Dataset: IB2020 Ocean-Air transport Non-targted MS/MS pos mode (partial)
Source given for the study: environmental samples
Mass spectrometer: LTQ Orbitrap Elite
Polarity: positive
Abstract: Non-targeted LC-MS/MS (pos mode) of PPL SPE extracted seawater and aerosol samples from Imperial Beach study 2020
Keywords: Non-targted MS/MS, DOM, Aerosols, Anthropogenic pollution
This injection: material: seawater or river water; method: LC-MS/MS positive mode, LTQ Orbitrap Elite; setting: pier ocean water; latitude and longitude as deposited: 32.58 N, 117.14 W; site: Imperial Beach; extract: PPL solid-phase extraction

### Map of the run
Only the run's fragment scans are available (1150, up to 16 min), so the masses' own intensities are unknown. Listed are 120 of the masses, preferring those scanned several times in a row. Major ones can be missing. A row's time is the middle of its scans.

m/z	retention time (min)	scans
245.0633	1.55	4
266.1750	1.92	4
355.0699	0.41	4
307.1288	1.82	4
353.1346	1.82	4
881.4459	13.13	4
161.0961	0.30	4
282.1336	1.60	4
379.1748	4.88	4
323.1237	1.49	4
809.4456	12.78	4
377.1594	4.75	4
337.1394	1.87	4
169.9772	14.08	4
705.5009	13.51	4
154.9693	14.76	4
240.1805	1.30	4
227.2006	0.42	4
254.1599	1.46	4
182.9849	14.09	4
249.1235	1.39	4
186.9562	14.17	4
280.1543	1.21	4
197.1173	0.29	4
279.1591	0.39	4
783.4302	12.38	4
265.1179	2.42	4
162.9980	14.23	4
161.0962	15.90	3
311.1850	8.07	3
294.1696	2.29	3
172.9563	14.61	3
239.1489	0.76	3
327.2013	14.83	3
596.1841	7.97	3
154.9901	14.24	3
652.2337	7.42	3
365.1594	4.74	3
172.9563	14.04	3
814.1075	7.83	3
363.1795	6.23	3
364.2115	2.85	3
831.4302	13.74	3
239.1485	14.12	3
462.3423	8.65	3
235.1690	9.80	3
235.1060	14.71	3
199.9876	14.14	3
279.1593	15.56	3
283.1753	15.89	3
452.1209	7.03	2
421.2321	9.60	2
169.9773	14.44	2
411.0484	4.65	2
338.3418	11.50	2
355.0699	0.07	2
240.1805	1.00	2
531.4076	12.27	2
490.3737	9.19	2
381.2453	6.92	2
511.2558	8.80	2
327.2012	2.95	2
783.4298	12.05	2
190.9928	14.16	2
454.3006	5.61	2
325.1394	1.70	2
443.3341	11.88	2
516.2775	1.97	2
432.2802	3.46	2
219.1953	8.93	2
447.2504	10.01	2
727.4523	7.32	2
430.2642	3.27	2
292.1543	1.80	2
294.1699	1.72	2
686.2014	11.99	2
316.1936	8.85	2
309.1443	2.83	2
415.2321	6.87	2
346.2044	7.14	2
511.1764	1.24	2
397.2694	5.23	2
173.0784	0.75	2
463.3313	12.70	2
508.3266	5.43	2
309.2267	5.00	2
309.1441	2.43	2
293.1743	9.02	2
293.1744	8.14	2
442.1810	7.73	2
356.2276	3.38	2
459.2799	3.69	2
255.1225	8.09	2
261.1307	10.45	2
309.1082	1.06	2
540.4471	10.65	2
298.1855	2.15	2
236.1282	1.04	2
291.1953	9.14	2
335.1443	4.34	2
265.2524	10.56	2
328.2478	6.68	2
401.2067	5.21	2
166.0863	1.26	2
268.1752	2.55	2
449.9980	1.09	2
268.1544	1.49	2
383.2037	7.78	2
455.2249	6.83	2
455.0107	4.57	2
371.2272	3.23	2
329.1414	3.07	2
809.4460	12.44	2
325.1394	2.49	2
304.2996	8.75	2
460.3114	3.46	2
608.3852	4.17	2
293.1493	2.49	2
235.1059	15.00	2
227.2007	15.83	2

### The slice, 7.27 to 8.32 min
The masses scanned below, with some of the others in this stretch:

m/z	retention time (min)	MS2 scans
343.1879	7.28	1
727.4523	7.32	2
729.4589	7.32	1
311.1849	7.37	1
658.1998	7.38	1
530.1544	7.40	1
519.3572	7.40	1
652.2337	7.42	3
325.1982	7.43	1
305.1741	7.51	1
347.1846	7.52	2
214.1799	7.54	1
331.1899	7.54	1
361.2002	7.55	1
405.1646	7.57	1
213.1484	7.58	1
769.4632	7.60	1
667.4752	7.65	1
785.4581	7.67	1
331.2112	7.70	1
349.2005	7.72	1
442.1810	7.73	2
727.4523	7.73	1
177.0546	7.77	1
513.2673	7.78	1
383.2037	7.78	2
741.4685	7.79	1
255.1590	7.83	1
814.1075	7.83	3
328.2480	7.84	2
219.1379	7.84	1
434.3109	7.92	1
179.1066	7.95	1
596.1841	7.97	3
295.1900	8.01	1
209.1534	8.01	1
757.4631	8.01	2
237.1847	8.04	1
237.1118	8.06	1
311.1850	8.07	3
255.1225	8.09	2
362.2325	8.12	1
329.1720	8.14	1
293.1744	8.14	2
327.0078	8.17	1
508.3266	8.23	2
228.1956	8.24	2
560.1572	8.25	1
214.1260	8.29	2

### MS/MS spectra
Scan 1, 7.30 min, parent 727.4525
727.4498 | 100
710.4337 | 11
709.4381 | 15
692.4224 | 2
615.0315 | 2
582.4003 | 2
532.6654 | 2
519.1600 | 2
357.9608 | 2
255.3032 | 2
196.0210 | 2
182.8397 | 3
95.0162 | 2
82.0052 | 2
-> Tentative composition C41H63N2O9+. This scan alone may not settle the call.

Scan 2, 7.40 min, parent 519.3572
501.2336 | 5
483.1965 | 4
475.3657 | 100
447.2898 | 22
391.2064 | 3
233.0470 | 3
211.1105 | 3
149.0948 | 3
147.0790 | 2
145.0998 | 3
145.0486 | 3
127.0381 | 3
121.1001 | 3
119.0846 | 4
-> The ion is C33H47N2O3+.
Assigned peaks:
  447.2898 C33H37N+•
  475.3657 C32H47N2O+

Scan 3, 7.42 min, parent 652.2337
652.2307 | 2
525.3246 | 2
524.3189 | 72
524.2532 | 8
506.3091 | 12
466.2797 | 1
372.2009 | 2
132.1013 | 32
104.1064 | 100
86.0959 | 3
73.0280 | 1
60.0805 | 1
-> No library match. No confident formula. Fragments with one fitting formula: 132.1013 C6H14NO2+, 104.1064 C5H14NO+. Commonly read as 104.1064 (choline), though other structures fit.

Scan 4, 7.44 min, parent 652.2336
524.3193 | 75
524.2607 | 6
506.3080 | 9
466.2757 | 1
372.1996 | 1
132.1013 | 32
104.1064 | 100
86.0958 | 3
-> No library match. No confident formula. Fragments with one fitting formula: 132.1013 C6H14NO2+, 104.1064 C5H14NO+. Commonly read as 104.1064 (choline), though other structures fit.

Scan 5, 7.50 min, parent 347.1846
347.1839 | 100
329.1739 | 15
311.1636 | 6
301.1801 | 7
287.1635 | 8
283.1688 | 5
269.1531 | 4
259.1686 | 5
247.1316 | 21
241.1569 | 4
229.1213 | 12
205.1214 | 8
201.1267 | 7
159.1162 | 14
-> The ion is C20H27O5+.
Assigned peaks:
  159.1162 C12H15+
  201.1267 C14H17O+
  205.1214 C13H17O2+
  229.1213 C15H17O2+
  241.1569 C17H21O+
  247.1316 C15H19O3+
  259.1686 C17H23O2+
  269.1531 C18H21O2+
  283.1688 C19H23O2+
  287.1635 C18H23O3+
  311.1636 C20H23O3+
  329.1739 C20H25O4+
  347.1839 C20H27O5+ (precursor)

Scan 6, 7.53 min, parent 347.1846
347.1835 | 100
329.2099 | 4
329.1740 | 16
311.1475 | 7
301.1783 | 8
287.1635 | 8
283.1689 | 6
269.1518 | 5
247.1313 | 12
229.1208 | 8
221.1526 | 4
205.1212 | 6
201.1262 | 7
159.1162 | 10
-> The ion is C20H27O5+.
Assigned peaks:
  159.1162 C12H15+
  201.1262 C14H17O+
  205.1212 C13H17O2+
  221.1526 C14H21O2+
  229.1208 C15H17O2+
  247.1313 C15H19O3+
  269.1518 C18H21O2+
  283.1689 C19H23O2+
  287.1635 C18H23O3+
  301.1783 C19H25O3+
  329.1740 C20H25O4+
  347.1835 C20H27O5+ (precursor)

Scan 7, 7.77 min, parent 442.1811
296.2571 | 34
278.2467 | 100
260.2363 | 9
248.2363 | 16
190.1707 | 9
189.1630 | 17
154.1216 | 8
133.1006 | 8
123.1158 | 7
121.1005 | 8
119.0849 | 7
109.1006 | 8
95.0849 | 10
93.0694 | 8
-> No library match. No confident formula. Fragments with one fitting formula: 154.1216 C9H16NO+, 133.1006 C10H13+, 123.1158 C9H15+, 121.1005 C9H13+, 119.0849 C9H11+, 109.1006 C8H13+, 95.0849 C7H11+, 93.0694 C7H9+.

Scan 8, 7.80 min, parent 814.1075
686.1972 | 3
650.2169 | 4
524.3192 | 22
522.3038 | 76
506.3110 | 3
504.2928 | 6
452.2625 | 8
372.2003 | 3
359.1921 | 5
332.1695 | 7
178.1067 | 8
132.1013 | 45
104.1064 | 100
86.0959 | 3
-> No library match. No confident formula. Fragments with one fitting formula: 132.1013 C6H14NO2+, 104.1064 C5H14NO+. Commonly read as 104.1064 (choline), though other structures fit.

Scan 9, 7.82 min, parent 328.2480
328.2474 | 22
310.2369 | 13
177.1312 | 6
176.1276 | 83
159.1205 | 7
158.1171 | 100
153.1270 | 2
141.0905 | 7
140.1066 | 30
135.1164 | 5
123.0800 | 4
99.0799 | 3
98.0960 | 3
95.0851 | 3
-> C18H33NO4, [M+H]+, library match (level 2). SMILES CC(C)CC1NC(=O)CCCCCCCC(C)OC(=O)CC1O.
Assigned peaks:
  123.0800 C8H11O+
  135.1164 C10H15+
  140.1066 C8H14NO+
  158.1171 C8H16NO2+
  176.1276 C8H18NO3+
  310.2369 C18H32NO3+
  328.2474 C18H34NO4+ (precursor)

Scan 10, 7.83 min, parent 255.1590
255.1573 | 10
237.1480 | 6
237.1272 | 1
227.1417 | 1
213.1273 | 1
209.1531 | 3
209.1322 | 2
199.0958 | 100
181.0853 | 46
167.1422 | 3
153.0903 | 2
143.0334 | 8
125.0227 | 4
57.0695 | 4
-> The ion is C14H23O4+.
Assigned peaks:
  125.0227 C6H5O3+
  143.0334 C6H7O4+
  181.0853 C10H13O3+
  199.0958 C10H15O4+
  237.1480 C14H21O3+
  255.1573 C14H23O4+ (precursor)

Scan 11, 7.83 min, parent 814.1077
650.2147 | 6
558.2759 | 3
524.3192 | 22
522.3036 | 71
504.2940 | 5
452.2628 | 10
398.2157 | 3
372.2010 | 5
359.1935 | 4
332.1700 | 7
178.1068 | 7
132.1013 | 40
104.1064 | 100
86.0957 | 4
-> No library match. No confident formula. Fragments with one fitting formula: 132.1013 C6H14NO2+, 104.1064 C5H14NO+. Commonly read as 104.1064 (choline), though other structures fit.

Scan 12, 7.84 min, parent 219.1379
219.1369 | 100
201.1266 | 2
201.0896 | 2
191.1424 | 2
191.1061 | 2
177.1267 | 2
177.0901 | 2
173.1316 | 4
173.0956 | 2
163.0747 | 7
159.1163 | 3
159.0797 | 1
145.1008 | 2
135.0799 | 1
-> The ion is C14H19O2+.
Assigned peaks:
  135.0799 C9H11O+
  145.1008 C11H13+
  159.0797 C11H11O+
  159.1163 C12H15+
  163.0747 C10H11O2+
  173.0956 C12H13O+
  173.1316 C13H17+
  177.0901 C11H13O2+
  177.1267 C12H17O+
  191.1061 C12H15O2+
  191.1424 C13H19O+
  201.1266 C14H17O+
  219.1369 C14H19O2+ (precursor)

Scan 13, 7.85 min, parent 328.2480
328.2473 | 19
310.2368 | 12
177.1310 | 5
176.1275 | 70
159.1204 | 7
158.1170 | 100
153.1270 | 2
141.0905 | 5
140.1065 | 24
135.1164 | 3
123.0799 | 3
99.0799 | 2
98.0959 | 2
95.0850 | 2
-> [M+H]+ of C18H33NO4; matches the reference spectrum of CC(C)CC1NC(=O)CCCCCCCC(C)OC(=O)CC1O.
Assigned peaks:
  123.0799 C8H11O+
  135.1164 C10H15+
  140.1065 C8H14NO+
  158.1170 C8H16NO2+
  176.1275 C8H18NO3+
  310.2368 C18H32NO3+
  328.2473 C18H34NO4+ (precursor)

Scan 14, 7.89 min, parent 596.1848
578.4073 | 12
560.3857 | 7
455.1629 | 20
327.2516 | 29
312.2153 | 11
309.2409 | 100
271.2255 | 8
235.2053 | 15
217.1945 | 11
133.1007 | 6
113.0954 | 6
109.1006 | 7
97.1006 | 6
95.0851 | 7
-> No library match. No confident formula. Mass differences fit C2H8NO4P to 455.1629. Fragments with one fitting formula: 133.1007 C10H13+, 113.0954 C7H13O+, 109.1006 C8H13+, 97.1006 C7H13+, 95.0851 C7H11+.

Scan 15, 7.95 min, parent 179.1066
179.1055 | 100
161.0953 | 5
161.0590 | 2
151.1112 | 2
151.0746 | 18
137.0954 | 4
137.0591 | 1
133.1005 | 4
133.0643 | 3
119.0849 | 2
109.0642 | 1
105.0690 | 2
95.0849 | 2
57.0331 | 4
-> The ion is C11H15O2+.
Assigned peaks:
  57.0331 C3H5O+
  95.0849 C7H11+
  105.0690 C8H9+
  109.0642 C7H9O+
  119.0849 C9H11+
  133.0643 C9H9O+
  133.1005 C10H13+
  137.0591 C8H9O2+
  137.0954 C9H13O+
  151.0746 C9H11O2+
  151.1112 C10H15O+
  161.0953 C11H13O+
  179.1055 C11H15O2+ (precursor)

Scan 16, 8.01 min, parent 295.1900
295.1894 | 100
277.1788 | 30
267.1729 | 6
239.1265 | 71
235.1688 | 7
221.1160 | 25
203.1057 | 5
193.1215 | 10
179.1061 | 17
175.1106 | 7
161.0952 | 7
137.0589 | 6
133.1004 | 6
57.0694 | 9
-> Ion C17H27O4+, likely [M+H]+ of C17H26O4; structure open.
Possible structures for C17H26O4 [M+H]+ (probability):
  CC(C)COC(=O)C1C2CC3C1OC(=O)C3(C)C2C(C)C (0.05)
  CC(C)COC(=O)C1C2CC3C(C(=O)OC31C)C2C(C)C (0.04)
  CC(C)CC12CCC3C(C)CCC4CC(=O)OC(O1)C43O2 (0.04)
  not listed (0.87)
Assigned peaks:
  57.0694 C4H9+
  133.1004 C10H13+
  137.0589 C8H9O2+
  161.0952 C11H13O+
  175.1106 C12H15O+
  179.1061 C11H15O2+
  193.1215 C12H17O2+
  221.1160 C13H17O3+
  235.1688 C15H23O2+
  239.1265 C13H19O4+
  277.1788 C17H25O3+
  295.1894 C17H27O4+ (precursor)

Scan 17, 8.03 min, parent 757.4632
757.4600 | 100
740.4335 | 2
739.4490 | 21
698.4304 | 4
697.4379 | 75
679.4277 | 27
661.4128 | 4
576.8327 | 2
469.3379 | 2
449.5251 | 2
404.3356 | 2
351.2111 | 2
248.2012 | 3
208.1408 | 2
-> Ion C42H65N2O10+, likely [M+H]+ of C42H64N2O10; structure open.
Possible structures for C42H64N2O10 [M+H]+ (probability):
  CNCCNCC1(O)C2OC(=O)C=C2C2C(CC3(O)C2(C)CCC2C3(O)CC3CC(C(C)C4CCCC4)CCC4C(O)CCC2(C=O)C34OC(C)=O)C1O (in silico) (0.05)
  CNCCNCC1(O)C2OC(=O)C=C2C2C(CC3(OC(C)=O)C2(C)CCC2C3(O)CC3CC(C(C)C4CCCC4)CCC4C(O)CCC2(C=O)C34O)C1O (in silico) (0.03)
  CNCCNCC1(O)C2OC(=O)C=C2C2C(CC3(O)C2(C)CCC2C3(O)CC3CC(C(C)C4CCCC4)CCC4C(OC(C)=O)CCC2(C=O)C34O)C1O (in silico) (0.03)
  not listed (0.89)
Assigned peaks:
  679.4277 C40H59N2O7+
  697.4379 C40H61N2O8+
  739.4490 C42H63N2O9+
  757.4600 C42H65N2O10+ (precursor)

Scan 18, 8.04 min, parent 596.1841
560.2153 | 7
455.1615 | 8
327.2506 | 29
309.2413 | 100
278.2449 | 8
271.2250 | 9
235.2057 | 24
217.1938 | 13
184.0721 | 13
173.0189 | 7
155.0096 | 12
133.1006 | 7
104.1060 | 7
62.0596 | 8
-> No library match. No confident formula. Fragments with one fitting formula: 133.1006 C10H13+, 104.1060 C5H14NO+, 62.0596 C2H8NO+.

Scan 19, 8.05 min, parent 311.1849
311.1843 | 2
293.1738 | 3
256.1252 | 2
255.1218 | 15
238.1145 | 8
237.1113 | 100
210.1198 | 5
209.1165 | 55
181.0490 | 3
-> Tentative composition C17H27O5+.
Assigned peaks:
  209.1165 C12H17O3+
  237.1113 C13H17O4+
  255.1218 C13H19O5+
  311.1843 C17H27O5+ (precursor)

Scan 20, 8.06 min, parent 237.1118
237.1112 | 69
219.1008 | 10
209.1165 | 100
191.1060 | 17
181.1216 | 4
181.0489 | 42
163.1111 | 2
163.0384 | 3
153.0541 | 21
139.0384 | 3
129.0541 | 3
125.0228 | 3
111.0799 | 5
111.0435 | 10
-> The ion is C13H17O4+.
Assigned peaks:
  111.0435 C6H7O2+
  111.0799 C7H11O+
  153.0541 C8H9O3+
  181.0489 C9H9O4+
  191.1060 C12H15O2+
  209.1165 C12H17O3+
  219.1008 C13H15O3+
  237.1112 C13H17O4+ (precursor)

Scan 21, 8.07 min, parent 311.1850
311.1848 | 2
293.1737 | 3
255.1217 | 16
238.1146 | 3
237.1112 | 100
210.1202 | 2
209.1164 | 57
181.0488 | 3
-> Ion C17H27O5+, likely [M+H]+ of C17H26O5; structure open.
Assigned peaks:
  209.1164 C12H17O3+
  237.1112 C13H17O4+
  255.1217 C13H19O5+
  311.1848 C17H27O5+ (precursor)

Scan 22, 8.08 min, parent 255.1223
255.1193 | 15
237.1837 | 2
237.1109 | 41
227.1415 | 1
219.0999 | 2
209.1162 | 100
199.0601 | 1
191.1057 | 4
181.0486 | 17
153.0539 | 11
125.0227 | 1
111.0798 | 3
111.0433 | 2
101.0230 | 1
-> The ion is C13H19O5+.
Assigned peaks:
  153.0539 C8H9O3+
  181.0486 C9H9O4+
  191.1057 C12H15O2+
  209.1162 C12H17O3+
  237.1109 C13H17O4+
  255.1193 C13H19O5+ (precursor)

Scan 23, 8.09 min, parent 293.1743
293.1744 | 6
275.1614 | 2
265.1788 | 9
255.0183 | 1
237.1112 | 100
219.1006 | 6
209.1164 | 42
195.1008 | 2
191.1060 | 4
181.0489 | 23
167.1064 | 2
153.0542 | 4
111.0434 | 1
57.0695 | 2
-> Ion C17H25O4+, likely [M+H]+ of C17H24O4; structure open.
Assigned peaks:
  181.0489 C9H9O4+
  191.1060 C12H15O2+
  209.1164 C12H17O3+
  219.1006 C13H15O3+
  237.1112 C13H17O4+
  265.1788 C16H25O3+
  293.1744 C17H25O4+ (precursor)

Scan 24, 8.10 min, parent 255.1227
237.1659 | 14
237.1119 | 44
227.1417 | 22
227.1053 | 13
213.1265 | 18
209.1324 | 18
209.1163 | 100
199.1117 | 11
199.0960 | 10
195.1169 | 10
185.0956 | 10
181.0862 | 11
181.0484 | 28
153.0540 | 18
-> Ion C13H19O5+, likely [M+H]+ of C13H18O5; structure open.
Assigned peaks:
  153.0540 C8H9O3+
  181.0484 C9H9O4+
  181.0862 C10H13O3+
  199.0960 C10H15O4+
  209.1163 C12H17O3+
  237.1119 C13H17O4+

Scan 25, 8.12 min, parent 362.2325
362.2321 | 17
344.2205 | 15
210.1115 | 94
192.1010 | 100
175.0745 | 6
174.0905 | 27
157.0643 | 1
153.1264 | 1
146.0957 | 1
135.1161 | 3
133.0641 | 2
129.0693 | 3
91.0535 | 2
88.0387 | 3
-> Ion C21H32NO4+, likely [M+H]+ of C21H31NO4; structure open.
Assigned peaks:
  174.0905 C11H12NO+
  175.0745 C11H11O2+
  192.1010 C11H14NO2+
  210.1115 C11H16NO3+
  344.2205 C21H30NO3+
  362.2321 C21H32NO4+ (precursor)

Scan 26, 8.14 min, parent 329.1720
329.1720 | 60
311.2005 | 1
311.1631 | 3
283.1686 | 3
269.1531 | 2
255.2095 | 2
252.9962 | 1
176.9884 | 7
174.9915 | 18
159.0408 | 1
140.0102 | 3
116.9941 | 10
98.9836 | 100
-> The ion is C18H26NaO4+. This ion alone may not settle the call.

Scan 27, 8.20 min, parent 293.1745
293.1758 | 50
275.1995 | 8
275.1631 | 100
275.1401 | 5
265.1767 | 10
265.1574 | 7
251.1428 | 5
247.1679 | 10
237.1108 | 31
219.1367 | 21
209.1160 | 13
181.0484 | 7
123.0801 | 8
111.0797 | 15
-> The ion is C17H25O4+.
Assigned peaks:
  111.0797 C7H11O+
  123.0801 C8H11O+
  181.0484 C9H9O4+
  209.1160 C12H17O3+
  219.1367 C14H19O2+
  237.1108 C13H17O4+
  247.1679 C16H23O2+
  275.1631 C17H23O3+
  293.1758 C17H25O4+ (precursor)

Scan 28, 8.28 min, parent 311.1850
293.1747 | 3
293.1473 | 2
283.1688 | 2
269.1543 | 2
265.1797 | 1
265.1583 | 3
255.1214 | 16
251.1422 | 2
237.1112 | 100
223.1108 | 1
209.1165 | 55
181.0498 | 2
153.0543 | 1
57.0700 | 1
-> Ion C17H27O5+, likely [M+H]+ of C17H26O5; structure open.
Assigned peaks:
  209.1165 C12H17O3+
  237.1112 C13H17O4+
  255.1214 C13H19O5+

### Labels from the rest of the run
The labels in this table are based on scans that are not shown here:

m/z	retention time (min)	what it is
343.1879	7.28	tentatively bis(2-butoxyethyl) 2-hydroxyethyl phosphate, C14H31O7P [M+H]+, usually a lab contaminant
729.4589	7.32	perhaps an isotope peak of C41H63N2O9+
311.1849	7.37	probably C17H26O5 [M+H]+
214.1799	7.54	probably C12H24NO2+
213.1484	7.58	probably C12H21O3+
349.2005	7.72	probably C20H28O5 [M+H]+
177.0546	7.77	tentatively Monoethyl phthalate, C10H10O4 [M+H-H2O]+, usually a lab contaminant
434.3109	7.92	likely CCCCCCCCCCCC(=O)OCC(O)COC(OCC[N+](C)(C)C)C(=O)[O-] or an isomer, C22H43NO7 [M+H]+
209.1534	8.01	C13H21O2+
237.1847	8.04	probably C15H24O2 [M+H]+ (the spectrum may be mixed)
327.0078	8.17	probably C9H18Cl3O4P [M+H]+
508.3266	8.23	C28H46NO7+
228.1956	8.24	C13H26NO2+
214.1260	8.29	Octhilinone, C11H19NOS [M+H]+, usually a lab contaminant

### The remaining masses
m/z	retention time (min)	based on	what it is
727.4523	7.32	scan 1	tentatively C41H63N2O9+
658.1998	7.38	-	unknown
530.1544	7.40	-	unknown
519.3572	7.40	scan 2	C33H47N2O3+
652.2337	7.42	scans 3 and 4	unknown
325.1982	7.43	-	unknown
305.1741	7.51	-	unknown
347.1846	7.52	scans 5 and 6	C20H27O5+
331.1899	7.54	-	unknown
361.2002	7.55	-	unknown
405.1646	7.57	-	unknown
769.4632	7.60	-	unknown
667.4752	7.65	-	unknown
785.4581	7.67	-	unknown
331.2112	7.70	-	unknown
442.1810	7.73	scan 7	unknown
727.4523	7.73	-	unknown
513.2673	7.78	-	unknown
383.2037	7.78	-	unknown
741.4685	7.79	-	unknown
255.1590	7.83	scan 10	C14H23O4+
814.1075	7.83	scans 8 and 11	unknown
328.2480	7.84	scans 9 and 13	putatively CC(C)CC1NC(=O)CCCCCCCC(C)OC(=O)CC1O, C18H33NO4 [M+H]+
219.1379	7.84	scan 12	C14H19O2+
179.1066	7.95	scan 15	C11H15O2+
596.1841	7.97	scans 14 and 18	unknown
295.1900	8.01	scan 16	probably C17H26O4 [M+H]+
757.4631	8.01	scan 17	probably C42H64N2O10 [M+H]+
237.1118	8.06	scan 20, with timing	probably [M+H-H2O]+ of the molecule that gives 255.1225 (C13H18O5)
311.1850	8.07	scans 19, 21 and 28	probably C17H26O5 [M+H]+
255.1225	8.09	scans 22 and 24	probably C13H18O5 [M+H]+
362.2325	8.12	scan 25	probably C21H31NO4 [M+H]+
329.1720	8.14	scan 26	probably C18H26NaO4+
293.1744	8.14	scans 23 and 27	probably C17H24O4 [M+H]+
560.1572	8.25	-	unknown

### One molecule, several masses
- At 8.09 min, 2 masses probably come from one molecule, C13H18O5: 255.1225 [M+H]+ and 237.1118 [M+H-H2O]+.